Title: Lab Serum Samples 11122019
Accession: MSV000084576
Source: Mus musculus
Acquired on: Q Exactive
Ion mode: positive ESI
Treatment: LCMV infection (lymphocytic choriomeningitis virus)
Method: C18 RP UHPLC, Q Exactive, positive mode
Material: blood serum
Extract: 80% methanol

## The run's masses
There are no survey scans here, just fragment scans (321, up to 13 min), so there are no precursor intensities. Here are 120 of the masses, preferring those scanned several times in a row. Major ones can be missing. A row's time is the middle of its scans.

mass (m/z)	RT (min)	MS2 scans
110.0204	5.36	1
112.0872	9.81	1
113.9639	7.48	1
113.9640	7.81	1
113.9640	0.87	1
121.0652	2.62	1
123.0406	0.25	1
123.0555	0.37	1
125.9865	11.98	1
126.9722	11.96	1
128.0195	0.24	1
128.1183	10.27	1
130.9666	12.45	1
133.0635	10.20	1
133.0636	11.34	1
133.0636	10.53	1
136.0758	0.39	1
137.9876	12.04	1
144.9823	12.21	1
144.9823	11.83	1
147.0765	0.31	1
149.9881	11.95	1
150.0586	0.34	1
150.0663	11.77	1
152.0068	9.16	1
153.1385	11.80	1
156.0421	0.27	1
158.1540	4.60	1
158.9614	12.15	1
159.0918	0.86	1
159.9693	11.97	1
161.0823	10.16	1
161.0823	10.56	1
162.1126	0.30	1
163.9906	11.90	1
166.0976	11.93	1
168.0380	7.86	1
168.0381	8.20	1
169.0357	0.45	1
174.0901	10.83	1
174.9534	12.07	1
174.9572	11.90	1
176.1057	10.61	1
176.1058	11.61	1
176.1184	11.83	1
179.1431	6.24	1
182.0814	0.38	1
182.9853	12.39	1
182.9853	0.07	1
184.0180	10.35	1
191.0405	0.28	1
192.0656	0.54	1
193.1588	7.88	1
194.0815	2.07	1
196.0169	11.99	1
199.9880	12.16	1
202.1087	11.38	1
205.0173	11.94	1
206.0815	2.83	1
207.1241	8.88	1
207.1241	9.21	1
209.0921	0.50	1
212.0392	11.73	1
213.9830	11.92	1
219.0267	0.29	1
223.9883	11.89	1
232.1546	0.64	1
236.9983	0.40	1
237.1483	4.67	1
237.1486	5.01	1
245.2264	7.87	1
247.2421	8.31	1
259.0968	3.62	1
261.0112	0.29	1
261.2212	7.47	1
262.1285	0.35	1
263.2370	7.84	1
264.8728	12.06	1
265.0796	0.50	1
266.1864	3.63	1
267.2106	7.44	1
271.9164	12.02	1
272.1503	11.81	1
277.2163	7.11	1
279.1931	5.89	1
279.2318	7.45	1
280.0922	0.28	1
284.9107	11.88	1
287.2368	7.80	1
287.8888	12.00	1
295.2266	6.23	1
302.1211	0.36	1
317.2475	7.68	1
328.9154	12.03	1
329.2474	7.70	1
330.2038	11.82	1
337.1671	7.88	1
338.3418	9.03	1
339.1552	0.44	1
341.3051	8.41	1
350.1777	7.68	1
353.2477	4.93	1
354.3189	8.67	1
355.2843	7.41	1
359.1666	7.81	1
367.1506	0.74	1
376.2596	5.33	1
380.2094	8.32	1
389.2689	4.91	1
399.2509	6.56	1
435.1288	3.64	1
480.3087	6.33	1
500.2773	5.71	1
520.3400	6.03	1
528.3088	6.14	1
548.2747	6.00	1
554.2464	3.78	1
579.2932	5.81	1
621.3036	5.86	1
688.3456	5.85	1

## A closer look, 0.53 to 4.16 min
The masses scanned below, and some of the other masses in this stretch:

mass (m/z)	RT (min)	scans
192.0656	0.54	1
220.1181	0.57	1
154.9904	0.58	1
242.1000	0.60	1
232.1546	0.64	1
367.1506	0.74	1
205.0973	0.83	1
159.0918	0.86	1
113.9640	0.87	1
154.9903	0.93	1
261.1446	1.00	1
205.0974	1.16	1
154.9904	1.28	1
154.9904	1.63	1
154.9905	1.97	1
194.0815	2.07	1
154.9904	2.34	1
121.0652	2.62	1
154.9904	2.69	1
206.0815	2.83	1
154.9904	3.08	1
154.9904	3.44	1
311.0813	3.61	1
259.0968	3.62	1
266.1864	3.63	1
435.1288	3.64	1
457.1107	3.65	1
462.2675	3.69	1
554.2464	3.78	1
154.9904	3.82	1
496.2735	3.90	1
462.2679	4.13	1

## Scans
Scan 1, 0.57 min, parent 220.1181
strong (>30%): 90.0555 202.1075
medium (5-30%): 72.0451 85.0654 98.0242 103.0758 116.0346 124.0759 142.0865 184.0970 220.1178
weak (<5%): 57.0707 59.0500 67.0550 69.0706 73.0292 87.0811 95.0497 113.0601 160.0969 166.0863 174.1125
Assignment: [M+H]+ of pantothenic acid (C9H17NO5); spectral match. CC(C)(CO)C(O)C(=O)NCCC(=O)O No standard was run, so an isomer is possible. (Organooxygen compounds).
Peak formulas, by exact mass:
- 220.1178 C9H18NO5+ precursor
- 202.1075 C9H16NO4+ (H2O lost)
- 184.0970 C9H14NO3+ (2 H2O lost)
- 174.1125 C8H16NO3+ (CH2O2 lost)
- 166.0863 C9H12NO2+ (3 H2O lost)
- 160.0969 C7H14NO3+ (piece *CNC(=O)C(O)C(C)(C)CO)
- 142.0865 C7H12NO2+ (C2H6O3 lost)
- 124.0759 C7H10NO+
- 116.0346 C4H6NO3+ (piece *C(=O)NCCC(=O)O)
- 113.0601 C6H9O2+
- 103.0758 C5H11O2+ (piece *C(O)C(C)(C)CO)
- 98.0242 C4H4NO2+
- 95.0497 C6H7O+
- 90.0555 C3H8NO2+
- 87.0811 C5H11O+
- 85.0654 C5H9O+
- 73.0292 C3H5O2+
- 72.0451 C3H6NO+
- 69.0706 C5H9+
- 67.0550 C5H7+
- 59.0500 C3H7O+
- 57.0707 C4H9+

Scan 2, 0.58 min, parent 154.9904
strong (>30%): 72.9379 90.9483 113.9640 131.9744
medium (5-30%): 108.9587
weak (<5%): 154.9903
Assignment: Reads as inorganic or metal-containing ion. (p = 0.80)

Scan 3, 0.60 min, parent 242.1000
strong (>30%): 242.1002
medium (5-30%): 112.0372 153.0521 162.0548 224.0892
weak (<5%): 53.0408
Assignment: Elutes with scan 1, and the two masses fit one molecule, C9H17NO5, as [M+H]+ there and [M+Na]+ here. Tentatively pantothenic acid, CC(C)(CO)C(O)C(=O)NCCC(=O)O (C9H17NO5, [M+Na]+). (p = 0.58).
Peak formulas, by exact mass:
- 242.1002 C9H17NNaO5+ precursor
- 224.0892 C9H15NNaO4+ (H2O lost)
- 153.0521 C6H10NaO3+ (C3H7NO2 lost)
- 112.0372 C3H7NNaO2+
Possible structures for C9H17NO5 [M+Na]+ (probability):
- 0.58 pantothenic acid, CC(C)(CO)C(O)C(=O)NCCC(=O)O
- 0.42 not listed

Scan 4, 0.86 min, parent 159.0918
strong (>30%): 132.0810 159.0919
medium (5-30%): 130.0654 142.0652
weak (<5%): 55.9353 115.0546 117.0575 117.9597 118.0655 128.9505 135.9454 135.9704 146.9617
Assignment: Likely formula C10H10N2 ([M+H]+, ion C10H11N2+). (p = 0.81).
Peak formulas, by exact mass:
- 159.0919 C10H11N2+ precursor
- 142.0652 C10H8N+ (NH3 lost)
- 132.0810 C9H10N+ (HCN lost)
- 130.0654 C9H8N+ (CH3N lost)
- 115.0546 C9H7+ (CH4N2 lost)
Possible structures for C10H10N2 [M+H]+ (probability):
- 0.15 1,2,3,4-tetrahydropyrrolo[2,3-b]indole, c1ccc2c3c([nH]c2c1)NCC3
- 0.85 not listed

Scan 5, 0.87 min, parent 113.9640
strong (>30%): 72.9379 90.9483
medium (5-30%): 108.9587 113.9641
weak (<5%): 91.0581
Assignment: Probably not a sample metabolite as such: iron adduct ion, FeC2H4NO+. (p = 0.97)

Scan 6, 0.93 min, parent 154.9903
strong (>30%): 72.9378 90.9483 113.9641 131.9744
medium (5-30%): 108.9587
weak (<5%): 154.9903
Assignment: Reads as inorganic or metal-containing ion. (p = 0.80)

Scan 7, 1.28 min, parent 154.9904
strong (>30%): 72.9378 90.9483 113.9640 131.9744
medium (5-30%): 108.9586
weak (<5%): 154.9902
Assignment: Reads as inorganic or metal-containing ion. (p = 0.80)

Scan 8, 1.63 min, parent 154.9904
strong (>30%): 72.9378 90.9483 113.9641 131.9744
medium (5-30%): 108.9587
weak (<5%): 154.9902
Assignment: Reads as inorganic or metal-containing ion. (p = 0.80)

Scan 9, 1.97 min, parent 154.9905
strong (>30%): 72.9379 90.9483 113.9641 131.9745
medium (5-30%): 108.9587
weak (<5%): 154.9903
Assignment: Reads as inorganic or metal-containing ion. (p = 0.80)

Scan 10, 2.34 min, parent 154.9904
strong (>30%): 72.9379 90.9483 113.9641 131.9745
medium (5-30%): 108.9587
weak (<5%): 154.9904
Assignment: Reads as inorganic or metal-containing ion. (p = 0.80)

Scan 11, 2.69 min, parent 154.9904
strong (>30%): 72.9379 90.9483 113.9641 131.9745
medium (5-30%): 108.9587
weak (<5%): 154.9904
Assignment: Reads as inorganic or metal-containing ion. (p = 0.80)

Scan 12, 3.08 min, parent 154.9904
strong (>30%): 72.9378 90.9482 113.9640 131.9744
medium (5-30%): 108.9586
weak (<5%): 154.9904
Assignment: Reads as inorganic or metal-containing ion. (p = 0.80)

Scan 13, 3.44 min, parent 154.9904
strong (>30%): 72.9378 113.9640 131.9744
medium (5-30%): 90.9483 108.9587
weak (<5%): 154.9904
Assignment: Reads as inorganic or metal-containing ion. (p = 0.80)

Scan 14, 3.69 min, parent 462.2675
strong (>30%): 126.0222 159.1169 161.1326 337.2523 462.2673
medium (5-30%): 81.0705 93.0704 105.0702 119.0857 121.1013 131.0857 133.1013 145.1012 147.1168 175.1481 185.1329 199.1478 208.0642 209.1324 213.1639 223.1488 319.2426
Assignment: Ion formula probably C26H40NO4S+. (p = 0.64).
Peak formulas, by exact mass:
- 462.2673 C26H40NO4S+ precursor
- 319.2426 C24H31+
- 223.1488 C17H19+
- 213.1639 C16H21+
- 209.1324 C16H17+
- 208.0642 C7H14NO4S+
- 199.1478 C15H19+
- 185.1329 C14H17+
- 175.1481 C13H19+
- 161.1326 C12H17+
- 159.1169 C12H15+
- 147.1168 C11H15+
- 145.1012 C11H13+
- 133.1013 C10H13+
- 131.0857 C10H11+
- 126.0222 C2H8NO3S+
- 121.1013 C9H13+
- 119.0857 C9H11+
- 105.0702 C8H9+
- 93.0704 C7H9+
- 81.0705 C6H9+

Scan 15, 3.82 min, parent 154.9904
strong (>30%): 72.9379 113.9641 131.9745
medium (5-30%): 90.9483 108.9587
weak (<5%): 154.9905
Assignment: Reads as inorganic or metal-containing ion. (p = 0.80)

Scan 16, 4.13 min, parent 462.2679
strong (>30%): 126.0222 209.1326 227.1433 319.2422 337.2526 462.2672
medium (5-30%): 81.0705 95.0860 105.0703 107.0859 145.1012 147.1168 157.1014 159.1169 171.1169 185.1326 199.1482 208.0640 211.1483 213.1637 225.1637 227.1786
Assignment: Ion formula probably C26H40NO4S+. (p = 0.64).
Peak formulas, by exact mass:
- 462.2672 C26H40NO4S+ precursor
- 337.2526 C24H33O+
- 319.2422 C24H31+
- 227.1433 C16H19O+
- 225.1637 C17H21+
- 213.1637 C16H21+
- 211.1483 C16H19+
- 209.1326 C16H17+
- 208.0640 C7H14NO4S+
- 199.1482 C15H19+
- 185.1326 C14H17+
- 171.1169 C13H15+
- 159.1169 C12H15+
- 157.1014 C12H13+
- 147.1168 C11H15+
- 145.1012 C11H13+
- 126.0222 C2H8NO3S+
- 107.0859 C8H11+
- 105.0703 C8H9+
- 95.0860 C7H11+
- 81.0705 C6H9+

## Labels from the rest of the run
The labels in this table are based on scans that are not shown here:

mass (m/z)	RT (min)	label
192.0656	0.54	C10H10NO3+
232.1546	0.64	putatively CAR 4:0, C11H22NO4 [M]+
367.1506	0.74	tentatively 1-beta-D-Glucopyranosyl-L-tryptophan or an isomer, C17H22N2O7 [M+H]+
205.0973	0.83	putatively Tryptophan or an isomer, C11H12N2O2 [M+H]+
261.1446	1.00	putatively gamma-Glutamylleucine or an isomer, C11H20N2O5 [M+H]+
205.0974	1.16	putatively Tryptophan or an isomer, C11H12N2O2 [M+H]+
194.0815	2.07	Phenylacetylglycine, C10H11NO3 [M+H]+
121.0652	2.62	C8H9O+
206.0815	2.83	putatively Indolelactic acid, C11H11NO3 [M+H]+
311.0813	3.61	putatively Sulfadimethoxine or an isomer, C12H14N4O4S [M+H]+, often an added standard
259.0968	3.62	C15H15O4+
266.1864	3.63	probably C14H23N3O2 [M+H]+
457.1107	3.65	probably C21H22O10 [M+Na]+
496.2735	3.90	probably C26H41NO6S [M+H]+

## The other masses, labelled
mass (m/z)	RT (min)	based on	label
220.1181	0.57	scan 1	putatively pantothenic acid, C9H17NO5 [M+H]+
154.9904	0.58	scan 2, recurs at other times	probably an inorganic or metal-containing ion (perhaps background, or a peak's tail)
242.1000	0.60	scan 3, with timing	probably [M+Na]+ of the molecule that gives 220.1181 (putatively pantothenic acid)
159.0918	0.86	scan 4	probably C10H10N2 [M+H]+
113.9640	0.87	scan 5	probably an iron adduct ion
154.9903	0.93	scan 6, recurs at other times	probably an inorganic or metal-containing ion (perhaps background, or a peak's tail)
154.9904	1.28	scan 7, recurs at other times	probably an inorganic or metal-containing ion (perhaps background, or a peak's tail)
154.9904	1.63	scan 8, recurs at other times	probably an inorganic or metal-containing ion (perhaps background, or a peak's tail)
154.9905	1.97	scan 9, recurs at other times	probably an inorganic or metal-containing ion (perhaps background, or a peak's tail)
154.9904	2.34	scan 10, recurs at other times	probably an inorganic or metal-containing ion (perhaps background, or a peak's tail)
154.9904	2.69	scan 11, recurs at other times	probably an inorganic or metal-containing ion (perhaps background, or a peak's tail)
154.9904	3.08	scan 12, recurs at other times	probably an inorganic or metal-containing ion (perhaps background, or a peak's tail)
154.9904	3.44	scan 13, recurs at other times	probably an inorganic or metal-containing ion (perhaps background, or a peak's tail)
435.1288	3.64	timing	probably [M+H]+ of the molecule that gives 457.1107 (C21H22O10)
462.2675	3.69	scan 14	tentatively C26H40NO4S+
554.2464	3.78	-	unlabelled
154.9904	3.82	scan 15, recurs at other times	probably an inorganic or metal-containing ion (perhaps background, or a peak's tail)
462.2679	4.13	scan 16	tentatively C26H40NO4S+

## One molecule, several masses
- At 0.57 min, 2 masses probably come from one molecule, putatively pantothenic acid (C9H17NO5): 220.1181 [M+H]+ and 242.1000 [M+Na]+.
- At 3.65 min, 2 masses probably come from one molecule, C21H22O10: 457.1107 [M+Na]+ and 435.1288 [M+H]+.